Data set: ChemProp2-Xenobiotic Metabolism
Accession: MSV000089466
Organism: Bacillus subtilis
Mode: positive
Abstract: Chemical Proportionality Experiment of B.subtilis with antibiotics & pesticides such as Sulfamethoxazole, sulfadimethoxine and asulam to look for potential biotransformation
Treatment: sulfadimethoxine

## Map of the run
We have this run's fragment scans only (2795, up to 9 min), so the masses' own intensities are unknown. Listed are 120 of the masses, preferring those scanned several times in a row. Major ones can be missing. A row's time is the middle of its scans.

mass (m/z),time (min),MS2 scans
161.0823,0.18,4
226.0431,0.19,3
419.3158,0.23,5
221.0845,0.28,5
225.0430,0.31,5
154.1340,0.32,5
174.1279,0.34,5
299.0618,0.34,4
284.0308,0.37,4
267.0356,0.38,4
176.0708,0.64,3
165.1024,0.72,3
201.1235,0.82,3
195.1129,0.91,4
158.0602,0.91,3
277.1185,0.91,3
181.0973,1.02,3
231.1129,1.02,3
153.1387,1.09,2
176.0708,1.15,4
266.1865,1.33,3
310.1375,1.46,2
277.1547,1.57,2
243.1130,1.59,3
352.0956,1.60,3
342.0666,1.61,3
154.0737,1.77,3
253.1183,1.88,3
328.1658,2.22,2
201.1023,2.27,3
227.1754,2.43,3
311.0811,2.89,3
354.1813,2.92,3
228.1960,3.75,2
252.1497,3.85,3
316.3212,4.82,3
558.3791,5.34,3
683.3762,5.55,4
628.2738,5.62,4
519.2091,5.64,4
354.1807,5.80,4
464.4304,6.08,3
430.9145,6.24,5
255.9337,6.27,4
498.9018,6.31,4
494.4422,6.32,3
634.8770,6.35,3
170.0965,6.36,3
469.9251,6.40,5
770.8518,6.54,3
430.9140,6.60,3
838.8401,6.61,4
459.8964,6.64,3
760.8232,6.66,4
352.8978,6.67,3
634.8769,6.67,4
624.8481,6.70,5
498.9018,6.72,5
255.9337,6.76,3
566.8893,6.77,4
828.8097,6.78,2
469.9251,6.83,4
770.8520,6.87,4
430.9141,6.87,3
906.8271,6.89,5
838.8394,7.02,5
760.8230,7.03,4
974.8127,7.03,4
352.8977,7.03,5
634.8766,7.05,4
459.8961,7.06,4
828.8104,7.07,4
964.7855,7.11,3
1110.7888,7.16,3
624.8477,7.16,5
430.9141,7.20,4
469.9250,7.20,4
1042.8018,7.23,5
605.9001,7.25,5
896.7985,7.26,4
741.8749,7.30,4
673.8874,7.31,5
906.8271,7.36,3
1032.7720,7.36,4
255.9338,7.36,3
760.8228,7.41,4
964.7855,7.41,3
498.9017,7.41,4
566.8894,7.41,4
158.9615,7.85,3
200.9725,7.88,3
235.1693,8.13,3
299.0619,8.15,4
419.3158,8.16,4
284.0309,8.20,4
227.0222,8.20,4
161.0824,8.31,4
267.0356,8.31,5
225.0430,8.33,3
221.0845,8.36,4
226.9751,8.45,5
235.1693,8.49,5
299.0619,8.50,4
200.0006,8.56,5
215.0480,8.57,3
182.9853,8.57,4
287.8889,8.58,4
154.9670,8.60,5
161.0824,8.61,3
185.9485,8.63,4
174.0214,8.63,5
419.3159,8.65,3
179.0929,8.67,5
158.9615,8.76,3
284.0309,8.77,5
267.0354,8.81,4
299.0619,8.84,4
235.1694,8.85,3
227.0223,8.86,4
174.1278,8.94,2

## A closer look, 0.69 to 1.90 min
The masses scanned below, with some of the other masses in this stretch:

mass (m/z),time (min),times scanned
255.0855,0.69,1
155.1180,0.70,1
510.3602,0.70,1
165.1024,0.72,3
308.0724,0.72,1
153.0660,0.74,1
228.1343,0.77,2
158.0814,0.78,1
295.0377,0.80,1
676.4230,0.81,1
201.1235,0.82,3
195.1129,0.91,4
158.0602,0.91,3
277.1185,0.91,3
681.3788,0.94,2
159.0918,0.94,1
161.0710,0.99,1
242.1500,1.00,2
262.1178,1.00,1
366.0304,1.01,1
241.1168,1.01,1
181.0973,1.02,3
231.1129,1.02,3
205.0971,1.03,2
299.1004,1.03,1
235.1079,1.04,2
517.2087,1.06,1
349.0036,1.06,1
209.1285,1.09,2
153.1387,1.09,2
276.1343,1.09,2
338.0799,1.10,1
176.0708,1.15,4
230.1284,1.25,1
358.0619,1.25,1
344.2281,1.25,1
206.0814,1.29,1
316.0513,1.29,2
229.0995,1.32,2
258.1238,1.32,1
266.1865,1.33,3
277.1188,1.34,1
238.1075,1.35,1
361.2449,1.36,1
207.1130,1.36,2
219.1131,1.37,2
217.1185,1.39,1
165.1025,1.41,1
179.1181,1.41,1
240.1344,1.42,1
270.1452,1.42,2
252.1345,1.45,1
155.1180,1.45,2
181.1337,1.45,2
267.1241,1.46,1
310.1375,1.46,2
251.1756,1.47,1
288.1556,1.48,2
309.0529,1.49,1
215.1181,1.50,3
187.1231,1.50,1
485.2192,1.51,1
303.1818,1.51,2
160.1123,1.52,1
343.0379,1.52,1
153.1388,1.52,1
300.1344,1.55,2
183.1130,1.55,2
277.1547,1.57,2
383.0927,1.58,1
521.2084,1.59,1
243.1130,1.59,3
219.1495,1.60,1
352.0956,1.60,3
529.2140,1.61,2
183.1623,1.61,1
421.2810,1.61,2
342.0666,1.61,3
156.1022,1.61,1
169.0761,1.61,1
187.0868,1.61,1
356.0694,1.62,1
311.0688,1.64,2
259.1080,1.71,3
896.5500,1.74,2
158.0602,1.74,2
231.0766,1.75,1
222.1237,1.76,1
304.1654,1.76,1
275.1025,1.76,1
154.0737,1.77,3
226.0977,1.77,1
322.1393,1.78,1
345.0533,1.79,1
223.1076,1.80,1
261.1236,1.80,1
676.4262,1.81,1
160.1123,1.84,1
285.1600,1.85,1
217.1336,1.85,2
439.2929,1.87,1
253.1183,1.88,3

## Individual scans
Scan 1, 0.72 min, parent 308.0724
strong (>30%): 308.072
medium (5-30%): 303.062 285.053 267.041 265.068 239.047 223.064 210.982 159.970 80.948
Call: Mass differences fit HNCO to 265.068.

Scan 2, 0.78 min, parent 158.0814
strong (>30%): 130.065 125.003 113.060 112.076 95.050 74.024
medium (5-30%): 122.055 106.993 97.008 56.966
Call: The ion is C7H12NO3+. (p = 0.98).
Fragment ions: 113.060: C6H9O2+; 112.076: C6H10NO+; 95.050: C6H7O+; 74.024: C2H4NO2+

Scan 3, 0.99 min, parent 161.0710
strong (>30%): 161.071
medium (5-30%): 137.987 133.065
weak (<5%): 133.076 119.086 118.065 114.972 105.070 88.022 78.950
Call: Ion formula probably C9H9N2O+. This spectrum alone may not be enough to confirm it.

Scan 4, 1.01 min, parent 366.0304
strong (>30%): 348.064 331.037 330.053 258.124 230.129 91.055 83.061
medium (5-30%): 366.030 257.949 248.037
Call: Mass differences fit HCl to 330.053. Fragments with one fitting formula: 91.055 C7H7+.

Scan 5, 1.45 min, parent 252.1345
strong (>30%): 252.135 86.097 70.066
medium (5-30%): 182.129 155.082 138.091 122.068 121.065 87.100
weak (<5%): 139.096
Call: Ion C12H18N3O3+, likely [M+H]+ of C12H17N3O3; structure open. (p = 0.81).
Fragment ions: 252.135: C12H18N3O3+ (precursor); 182.129: C9H16N3O+; 155.082: C7H11N2O2+; 138.091: C8H12NO+; 121.065: C8H9O+; 86.097: C5H12N+; 70.066: C4H8N+

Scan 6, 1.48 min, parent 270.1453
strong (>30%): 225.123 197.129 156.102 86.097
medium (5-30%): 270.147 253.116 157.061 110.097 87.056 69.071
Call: Ion formula probably C12H20N3O4+. (p = 0.89). Likely class: Carboxylic acids and derivatives.
Fragment ions: 270.147: C12H20N3O4+ (precursor); 225.123: C11H17N2O3+; 197.129: C10H17N2O2+; 157.061: C6H9N2O3+; 156.102: C8H14NO2+; 110.097: C7H12N+; 87.056: C3H7N2O+; 86.097: C5H12N+; 69.071: C5H9+

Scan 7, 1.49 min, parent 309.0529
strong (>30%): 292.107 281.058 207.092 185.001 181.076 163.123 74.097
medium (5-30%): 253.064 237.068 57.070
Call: Probably not a sample metabolite as such: iron adduct ion, FeC12H17N2O4+. This scan alone may not settle the call. (p = 0.78)

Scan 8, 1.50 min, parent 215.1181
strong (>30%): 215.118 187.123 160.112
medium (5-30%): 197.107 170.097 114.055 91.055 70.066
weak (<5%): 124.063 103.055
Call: The ion is C13H15N2O+. (p = 0.97).
Fragment ions: 215.118: C13H15N2O+ (precursor); 197.107: C13H13N2+; 187.123: C12H15N2+; 170.097: C12H12N+; 160.112: C11H14N+; 103.055: C8H7+; 91.055: C7H7+; 70.066: C4H8N+

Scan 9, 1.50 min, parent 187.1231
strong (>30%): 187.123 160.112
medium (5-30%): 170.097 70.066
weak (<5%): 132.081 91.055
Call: The ion is C12H15N2+. (p = 1.00).
Fragment ions: 187.123: C12H15N2+ (precursor); 170.097: C12H12N+; 160.112: C11H14N+; 70.066: C4H8N+

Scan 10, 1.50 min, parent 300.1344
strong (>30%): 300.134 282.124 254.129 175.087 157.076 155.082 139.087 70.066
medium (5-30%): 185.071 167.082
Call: [M+H]+ of C16H17N3O3; a weak lead is O=C1C2CC3(O)c4ccccc4NC3N2C(=O)C2CCCN12 or something close to it. (p = 0.53). Likely class: Indoles and derivatives.
Fragment ions: 300.134: C16H18N3O3+ (precursor); 282.124: C16H16N3O2+; 254.129: C15H16N3O+; 185.071: C11H9N2O+; 175.087: C10H11N2O+; 167.082: C8H11N2O2+; 157.076: C10H9N2+; 155.082: C7H11N2O2+; 139.087: C7H11N2O+; 70.066: C4H8N+

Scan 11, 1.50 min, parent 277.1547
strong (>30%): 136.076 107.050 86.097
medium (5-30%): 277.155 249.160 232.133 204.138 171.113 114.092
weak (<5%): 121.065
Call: Cyclo(Tyr-Leu), C15H20N2O3, [M+H]+, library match (level 2). SMILES CC(C)CC1NC(=O)C(Cc2ccc(O)cc2)NC1=O A positional isomer or stereoisomer could give the same spectrum. (Carboxylic acids and derivatives).
Fragment ions: 277.155: C15H21N2O3+ (precursor); 249.160: C14H21N2O2+; 232.133: C14H18NO2+; 204.138: C13H18NO+; 171.113: C8H15N2O2+; 136.076: C8H10NO+; 121.065: C8H9O+; 114.092: C6H12NO+; 107.050: C7H7O+; 86.097: C5H12N+

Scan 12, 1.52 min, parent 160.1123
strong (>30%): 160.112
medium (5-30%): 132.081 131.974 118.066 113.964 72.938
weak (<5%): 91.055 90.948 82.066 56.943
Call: The ion is C11H14N+.

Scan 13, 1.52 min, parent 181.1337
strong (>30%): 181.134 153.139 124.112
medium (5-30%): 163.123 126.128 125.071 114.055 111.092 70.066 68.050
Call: The ion is C10H17N2O+. (p = 1.00).
Fragment ions: 181.134: C10H17N2O+ (precursor); 163.123: C10H15N2+; 153.139: C9H17N2+; 126.128: C8H16N+; 125.071: C6H9N2O+; 124.112: C8H14N+; 111.092: C6H11N2+; 70.066: C4H8N+; 68.050: C4H6N+

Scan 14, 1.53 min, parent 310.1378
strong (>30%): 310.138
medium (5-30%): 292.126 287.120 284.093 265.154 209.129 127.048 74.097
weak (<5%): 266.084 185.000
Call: The ion is C12H21N3NaO5+. This scan alone may not settle the call.

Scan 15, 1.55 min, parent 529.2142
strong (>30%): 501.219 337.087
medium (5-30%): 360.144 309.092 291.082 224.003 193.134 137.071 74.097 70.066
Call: Mass differences fit CO to 501.219. Fragments with one fitting formula: 137.071 C7H9N2O+.

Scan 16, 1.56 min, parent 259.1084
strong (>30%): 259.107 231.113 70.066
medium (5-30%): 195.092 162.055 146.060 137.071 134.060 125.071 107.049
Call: Ion C14H15N2O3+, likely [M+H]+ of C14H14N2O3; structure open. (p = 0.80).
Possible structures for C14H14N2O3 [M+H]+ (probability): O=C1NC(=Cc2ccc(O)cc2)C(=O)N2CCCC12 (in silico) (13%); O=C1C(=Cc2ccccc2)NC(=O)C2(O)CCCN12 (3%); not listed (84%)
Fragment ions: 259.107: C14H15N2O3+ (precursor); 231.113: C13H15N2O2+; 195.092: C13H11N2+; 162.055: C9H8NO2+; 146.060: C9H8NO+; 137.071: C7H9N2O+; 134.060: C8H8NO+; 125.071: C6H9N2O+; 107.049: C7H7O+; 70.066: C4H8N+

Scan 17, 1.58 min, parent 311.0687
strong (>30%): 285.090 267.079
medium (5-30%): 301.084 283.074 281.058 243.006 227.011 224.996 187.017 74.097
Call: Probably not a sample metabolite as such: iron adduct ion, FeC12H19N2O4+. (p = 0.77)

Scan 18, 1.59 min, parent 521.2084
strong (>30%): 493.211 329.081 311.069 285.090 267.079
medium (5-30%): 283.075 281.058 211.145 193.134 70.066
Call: Unknown.

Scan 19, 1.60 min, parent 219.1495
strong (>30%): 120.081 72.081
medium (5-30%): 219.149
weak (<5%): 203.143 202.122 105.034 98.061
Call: Likely 2-amino-3-phenyl-1-pyrrolidin-1-ylpropan-1-one, NC(Cc1ccccc1)C(=O)N1CCCC1 (C13H18N2O, [M+H]+). (p = 0.73). Likely class: Carboxylic acids and derivatives.
Possible structures for C13H18N2O [M+H]+ (probability): 2-amino-3-phenyl-1-pyrrolidin-1-ylpropan-1-one, NC(Cc1ccccc1)C(=O)N1CCCC1 (73%); not listed (27%)
Fragment ions: 219.149: C13H19N2O+ (precursor); 120.081: C8H10N+ phenylalanine immonium; 72.081: C4H10N+ (*N1CCCC1)

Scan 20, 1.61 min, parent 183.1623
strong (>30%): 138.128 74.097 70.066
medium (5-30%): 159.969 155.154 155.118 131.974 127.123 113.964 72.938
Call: Fragments with one fitting formula: 155.154 C9H19N2+, 138.128 C9H16N+, 127.123 C7H15N2+.

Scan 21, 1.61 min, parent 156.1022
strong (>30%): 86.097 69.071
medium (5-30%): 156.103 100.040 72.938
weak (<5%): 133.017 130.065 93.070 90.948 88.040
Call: Ion C8H14NO2+, likely [M+H]+ of C8H13NO2; structure open. (p = 0.85).
Possible structures for C8H13NO2 [M+H]+ (probability): 2-butan-2-yl-3-hydroxy-1,2-dihydropyrrol-5-one, CCC(C)C1NC(=O)C=C1O (8%); 3-hydroxy-2-(2-methylpropyl)-1,2-dihydropyrrol-5-one, CC(C)CC1NC(=O)C=C1O (5%); not listed (87%)
Fragment ions: 156.103: C8H14NO2+ (precursor); 100.040: C4H6NO2+; 88.040: C3H6NO2+; 86.097: C5H12N+; 69.071: C5H9+

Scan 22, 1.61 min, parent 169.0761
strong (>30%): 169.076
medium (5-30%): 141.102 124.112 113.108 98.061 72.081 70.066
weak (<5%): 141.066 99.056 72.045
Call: Ion formula probably C11H9N2+. This spectrum alone may not be enough to confirm it.

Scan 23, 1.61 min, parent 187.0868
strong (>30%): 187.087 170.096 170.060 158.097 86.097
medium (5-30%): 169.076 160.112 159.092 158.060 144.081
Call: Ion formula probably C11H11N2O+. This ion alone may not settle the call.

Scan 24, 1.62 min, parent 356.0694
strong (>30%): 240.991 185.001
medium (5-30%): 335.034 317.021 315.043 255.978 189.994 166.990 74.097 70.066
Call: Probably not a sample metabolite as such: iron adduct ion, FeC16H18N3O3+. (p = 0.59)

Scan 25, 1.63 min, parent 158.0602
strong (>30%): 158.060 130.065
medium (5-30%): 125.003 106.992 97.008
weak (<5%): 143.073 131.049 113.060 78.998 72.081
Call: Ion formula probably C10H8NO+. (p = 0.59).
Possible structures for C10H9NO2 [M+H-H2O]+ (probability): Indole-3-acetic acid, O=C(O)Cc1c[nH]c2ccccc12 (29%); not listed (71%)
Fragment ions: 158.060: C10H8NO+ (precursor); 130.065: C9H8N+

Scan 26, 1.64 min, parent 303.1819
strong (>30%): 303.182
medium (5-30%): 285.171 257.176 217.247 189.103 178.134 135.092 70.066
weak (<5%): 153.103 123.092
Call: The ion is C16H23N4O2+. (p = 0.99).
Fragment ions: 303.182: C16H23N4O2+ (precursor); 285.171: C16H21N4O+; 257.176: C15H21N4+; 189.103: C11H13N2O+; 178.134: C10H16N3+; 153.103: C8H13N2O+; 135.092: C8H11N2+; 123.092: C7H11N2+; 70.066: C4H8N+

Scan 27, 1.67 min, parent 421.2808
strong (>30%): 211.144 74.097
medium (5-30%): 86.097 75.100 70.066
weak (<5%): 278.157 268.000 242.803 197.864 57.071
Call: The ion is C22H37N4O4+. (p = 0.98). Likely class: Carboxylic acids and derivatives.
Fragment ions: 211.144: C11H19N2O2+; 86.097: C5H12N+; 74.097: C4H12N+; 70.066: C4H8N+; 57.071: C4H9+

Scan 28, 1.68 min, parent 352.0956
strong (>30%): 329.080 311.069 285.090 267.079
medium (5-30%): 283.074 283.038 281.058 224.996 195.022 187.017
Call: Probably not a sample metabolite as such: iron adduct ion, FeC14H22N3O4+. (p = 0.89)

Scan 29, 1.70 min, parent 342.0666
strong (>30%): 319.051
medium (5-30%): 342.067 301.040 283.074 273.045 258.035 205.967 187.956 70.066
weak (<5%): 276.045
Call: Likely metal adduct ion. (p = 0.69)

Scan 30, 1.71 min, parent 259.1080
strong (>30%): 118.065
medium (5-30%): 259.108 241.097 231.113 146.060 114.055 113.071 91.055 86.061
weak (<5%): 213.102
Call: The ion is C14H15N2O3+. (p = 1.00).
Fragment ions: 259.108: C14H15N2O3+ (precursor); 241.097: C14H13N2O2+; 231.113: C13H15N2O2+; 213.102: C13H13N2O+; 146.060: C9H8NO+; 118.065: C8H8N+; 114.055: C5H8NO2+; 113.071: C5H9N2O+; 91.055: C7H7+; 86.061: C4H8NO+

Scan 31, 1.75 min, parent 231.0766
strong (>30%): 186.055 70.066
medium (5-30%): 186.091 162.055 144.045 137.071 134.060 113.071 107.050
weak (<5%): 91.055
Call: Ion C12H11N2O3+, likely [M+H]+ of C12H10N2O3; structure open. (p = 0.72).
Fragment ions: 186.055: C11H8NO2+; 162.055: C9H8NO2+; 144.045: C9H6NO+; 134.060: C8H8NO+; 107.050: C7H7O+; 91.055: C7H7+

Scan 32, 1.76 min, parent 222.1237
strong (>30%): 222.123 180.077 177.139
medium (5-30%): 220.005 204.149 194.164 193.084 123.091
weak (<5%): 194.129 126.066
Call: Ion formula probably C11H16N3O2+. This ion alone may not settle the call. (p = 0.57).
Fragment ions: 222.123: C11H16N3O2+ (precursor); 194.129: C10H16N3O+; 180.077: C8H10N3O2+; 126.066: C5H8N3O+; 123.091: C7H11N2+

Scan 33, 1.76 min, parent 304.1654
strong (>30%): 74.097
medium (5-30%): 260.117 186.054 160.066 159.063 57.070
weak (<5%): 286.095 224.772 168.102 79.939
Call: Ion formula probably C16H22N3O3+. This ion alone may not settle the call. (p = 0.86).
Fragment ions: 168.102: C9H14NO2+; 74.097: C4H12N+; 57.070: C4H9+

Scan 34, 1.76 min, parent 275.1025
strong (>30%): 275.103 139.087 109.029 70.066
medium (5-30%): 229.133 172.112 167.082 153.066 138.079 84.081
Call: Ion formula probably C14H15N2O4+. This ion alone may not settle the call. (p = 0.57).
Fragment ions: 275.103: C14H15N2O4+ (precursor); 172.112: C12H14N+; 167.082: C8H11N2O2+; 153.066: C7H9N2O2+; 139.087: C7H11N2O+; 138.079: C7H10N2O+•; 109.029: C6H5O2+; 84.081: C5H10N+; 70.066: C4H8N+

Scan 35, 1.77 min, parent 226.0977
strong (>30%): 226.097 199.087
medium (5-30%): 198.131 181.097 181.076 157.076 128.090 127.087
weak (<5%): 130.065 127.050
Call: Ion C13H12N3O+, likely [M+H]+ of C13H11N3O; structure open. (p = 0.84).
Possible structures for C13H11N3O [M+H]+ (probability): 1-methyl-9H-pyrido[3,4-b]indole-3-carboxamide, Cc1nc(C(N)=O)cc2c1[nH]c1ccccc12 (41%); not listed (59%)
Fragment ions: 226.097: C13H12N3O+ (precursor); 199.087: C12H11N2O+; 181.076: C12H9N2+; 157.076: C10H9N2+

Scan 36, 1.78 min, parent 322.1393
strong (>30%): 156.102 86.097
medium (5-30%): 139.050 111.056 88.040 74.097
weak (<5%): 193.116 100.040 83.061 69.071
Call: Ranked ion formulas (unconfirmed): C15H20N3O5+ 0.48. Fragments with one fitting formula: 156.102 C8H14NO2+, 139.050 C6H7N2O2+, 111.056 C5H7N2O+, 86.097 C5H12N+.

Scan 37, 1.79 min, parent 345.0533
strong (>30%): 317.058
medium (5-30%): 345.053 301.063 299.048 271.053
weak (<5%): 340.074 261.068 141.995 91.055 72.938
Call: Ranked ion formulas (unconfirmed): C18H14ClO5+ 0.09. Mass differences fit CO to 317.058, CO2 to 301.063, CH2O2 to 299.048.

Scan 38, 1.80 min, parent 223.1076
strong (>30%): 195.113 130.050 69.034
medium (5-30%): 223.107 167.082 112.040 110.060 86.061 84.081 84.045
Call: Ion formula probably C11H15N2O3+. (p = 0.72).
Fragment ions: 223.107: C11H15N2O3+ (precursor); 195.113: C10H15N2O2+; 167.082: C8H11N2O2+; 130.050: C5H8NO3+; 112.040: C5H6NO2+; 110.060: C6H8NO+; 86.061: C4H8NO+; 84.081: C5H10N+; 84.045: C4H6NO+; 69.034: C4H5O+

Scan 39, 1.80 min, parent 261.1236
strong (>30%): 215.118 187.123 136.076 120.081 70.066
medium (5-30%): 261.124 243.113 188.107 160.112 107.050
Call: Ion C14H17N2O3+, likely [M+H]+ of C14H16N2O3; structure open. (p = 0.96). Likely class: Carboxylic acids and derivatives.
Possible structures for C14H16N2O3 [M+H]+ (probability): cyclo(-L-Phe-D-6-Hyp), O=C1C(Cc2ccccc2)N=C(O)C2(O)CCCN12 (18%); cyclo(Phe-4-Hyp), O=C1C(Cc2ccccc2)N=C(O)C2CC(O)CN12 (13%); cyclo(tyrosyl-prolyl), O=C1NC(Cc2ccc(O)cc2)C(=O)N2CCCC12 (13%); O=C1NC(Cc2ccccc2)C(=O)N2CCC(O)C12 (5%); 3S-hydroxylcyclo(S-Pro-S-Phe), O=C1NC(Cc2ccccc2)C(=O)N2C(O)CCC12 (4%); not listed (47%)
Fragment ions: 261.124: C14H17N2O3+ (precursor); 243.113: C14H15N2O2+; 215.118: C13H15N2O+; 188.107: C12H14NO+; 187.123: C12H15N2+; 160.112: C11H14N+; 136.076: C8H10NO+; 120.081: C8H10N+; 107.050: C7H7O+; 70.066: C4H8N+

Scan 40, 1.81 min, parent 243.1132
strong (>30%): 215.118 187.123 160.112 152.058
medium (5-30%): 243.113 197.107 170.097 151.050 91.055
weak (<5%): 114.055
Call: The ion is C14H15N2O2+. (p = 1.00).
Fragment ions: 243.113: C14H15N2O2+ (precursor); 215.118: C13H15N2O+; 197.107: C13H13N2+; 187.123: C12H15N2+; 170.097: C12H12N+; 160.112: C11H14N+; 152.058: C7H8N2O2+•; 151.050: C7H7N2O2+; 114.055: C5H8NO2+; 91.055: C7H7+

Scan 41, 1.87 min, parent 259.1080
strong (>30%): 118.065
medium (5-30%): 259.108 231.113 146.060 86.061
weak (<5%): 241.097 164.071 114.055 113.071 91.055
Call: Ion C14H15N2O3+, likely [M+H]+ of C14H14N2O3; structure open. (p = 0.74).
Possible structures for C14H14N2O3 [M+H]+ (probability): O=C1C(=Cc2ccccc2)NC(=O)C2(O)CCCN12 (44%); not listed (56%)
Fragment ions: 259.108: C14H15N2O3+ (precursor); 231.113: C13H15N2O2+; 146.060: C9H8NO+; 118.065: C8H8N+; 86.061: C4H8NO+

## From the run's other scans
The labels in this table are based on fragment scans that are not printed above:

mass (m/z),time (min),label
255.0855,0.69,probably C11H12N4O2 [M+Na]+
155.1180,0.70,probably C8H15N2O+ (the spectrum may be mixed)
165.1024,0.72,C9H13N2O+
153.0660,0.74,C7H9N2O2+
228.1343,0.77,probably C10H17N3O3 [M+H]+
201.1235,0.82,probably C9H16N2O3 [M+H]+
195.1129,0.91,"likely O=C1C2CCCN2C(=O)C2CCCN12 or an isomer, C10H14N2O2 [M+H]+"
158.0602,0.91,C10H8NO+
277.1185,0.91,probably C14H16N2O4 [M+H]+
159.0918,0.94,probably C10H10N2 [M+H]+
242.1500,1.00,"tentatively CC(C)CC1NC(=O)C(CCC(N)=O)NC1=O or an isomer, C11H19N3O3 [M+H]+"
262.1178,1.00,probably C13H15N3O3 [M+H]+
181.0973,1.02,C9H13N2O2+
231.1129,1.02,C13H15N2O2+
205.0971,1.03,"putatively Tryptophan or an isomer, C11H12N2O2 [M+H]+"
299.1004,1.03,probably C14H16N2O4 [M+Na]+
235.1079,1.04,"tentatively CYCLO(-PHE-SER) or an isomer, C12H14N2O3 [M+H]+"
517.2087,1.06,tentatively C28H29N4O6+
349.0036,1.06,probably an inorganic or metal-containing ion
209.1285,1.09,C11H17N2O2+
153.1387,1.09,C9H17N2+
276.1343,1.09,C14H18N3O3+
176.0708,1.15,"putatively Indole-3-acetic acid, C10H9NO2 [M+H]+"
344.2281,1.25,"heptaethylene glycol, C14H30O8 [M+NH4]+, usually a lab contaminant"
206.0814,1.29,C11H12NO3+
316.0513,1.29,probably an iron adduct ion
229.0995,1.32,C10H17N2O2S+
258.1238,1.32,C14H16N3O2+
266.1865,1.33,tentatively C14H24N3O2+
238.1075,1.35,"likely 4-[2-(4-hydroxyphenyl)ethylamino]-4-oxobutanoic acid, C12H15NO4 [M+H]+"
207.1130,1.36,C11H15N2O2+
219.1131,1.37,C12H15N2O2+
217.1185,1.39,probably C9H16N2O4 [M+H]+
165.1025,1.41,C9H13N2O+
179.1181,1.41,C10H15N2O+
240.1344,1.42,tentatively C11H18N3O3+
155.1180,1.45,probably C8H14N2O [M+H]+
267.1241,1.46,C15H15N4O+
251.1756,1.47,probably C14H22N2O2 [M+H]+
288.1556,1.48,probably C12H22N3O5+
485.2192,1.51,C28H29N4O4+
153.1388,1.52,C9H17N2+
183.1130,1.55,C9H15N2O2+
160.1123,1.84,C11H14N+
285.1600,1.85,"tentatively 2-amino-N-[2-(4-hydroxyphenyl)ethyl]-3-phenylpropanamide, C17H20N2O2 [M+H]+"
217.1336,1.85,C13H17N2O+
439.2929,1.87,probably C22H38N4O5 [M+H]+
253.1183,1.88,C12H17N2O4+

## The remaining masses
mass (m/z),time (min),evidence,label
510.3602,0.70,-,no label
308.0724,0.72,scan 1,no label
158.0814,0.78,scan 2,C7H12NO3+
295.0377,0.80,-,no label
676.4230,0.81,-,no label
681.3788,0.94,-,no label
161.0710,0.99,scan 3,tentatively C9H9N2O+
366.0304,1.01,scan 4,no label
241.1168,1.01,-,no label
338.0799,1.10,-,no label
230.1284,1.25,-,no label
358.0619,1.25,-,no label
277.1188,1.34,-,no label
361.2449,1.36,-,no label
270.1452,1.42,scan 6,tentatively C12H20N3O4+
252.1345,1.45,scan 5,probably C12H17N3O3 [M+H]+
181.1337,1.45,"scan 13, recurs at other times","C10H17N2O+ (perhaps background, or a peak's tail)"
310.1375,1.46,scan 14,probably C12H21N3NaO5+
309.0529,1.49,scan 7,probably an iron adduct ion
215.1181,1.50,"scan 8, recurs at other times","C13H15N2O+ (perhaps background, or a peak's tail)"
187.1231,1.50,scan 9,C12H15N2+
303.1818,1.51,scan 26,C16H23N4O2+
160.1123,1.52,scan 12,probably C11H14N+
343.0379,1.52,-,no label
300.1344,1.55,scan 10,"tentatively O=C1C2CC3(O)c4ccccc4NC3N2C(=O)C2CCCN12 or an isomer, C16H17N3O3 [M+H]+"
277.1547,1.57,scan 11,"putatively Cyclo(Tyr-Leu) or an isomer, C15H20N2O3 [M+H]+"
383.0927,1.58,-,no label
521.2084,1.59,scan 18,no label
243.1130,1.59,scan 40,C14H15N2O2+
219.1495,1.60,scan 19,"likely 2-amino-3-phenyl-1-pyrrolidin-1-ylpropan-1-one, C13H18N2O [M+H]+"
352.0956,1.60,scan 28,probably an iron adduct ion
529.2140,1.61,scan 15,no label
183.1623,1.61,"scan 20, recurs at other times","no label (perhaps background, or a peak's tail)"
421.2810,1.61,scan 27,C22H37N4O4+
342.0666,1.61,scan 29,probably a metal adduct ion
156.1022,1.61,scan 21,probably C8H13NO2 [M+H]+
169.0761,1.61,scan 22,tentatively C11H9N2+
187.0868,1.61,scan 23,tentatively C11H11N2O+
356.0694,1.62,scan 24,probably an iron adduct ion
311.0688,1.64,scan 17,probably an iron adduct ion
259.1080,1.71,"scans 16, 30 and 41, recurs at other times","probably C14H14N2O3 [M+H]+ (perhaps background, or a peak's tail)"
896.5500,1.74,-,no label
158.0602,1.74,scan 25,tentatively C10H8NO+
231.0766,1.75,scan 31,probably C12H10N2O3 [M+H]+
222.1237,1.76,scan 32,tentatively C11H16N3O2+
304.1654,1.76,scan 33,tentatively C16H22N3O3+
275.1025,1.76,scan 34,tentatively C14H15N2O4+
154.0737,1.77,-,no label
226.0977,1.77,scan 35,probably C13H11N3O [M+H]+
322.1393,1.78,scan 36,no label
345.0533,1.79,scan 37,no label
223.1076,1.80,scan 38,tentatively C11H15N2O3+
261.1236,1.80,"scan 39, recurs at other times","probably C14H16N2O3 [M+H]+ (perhaps background, or a peak's tail)"
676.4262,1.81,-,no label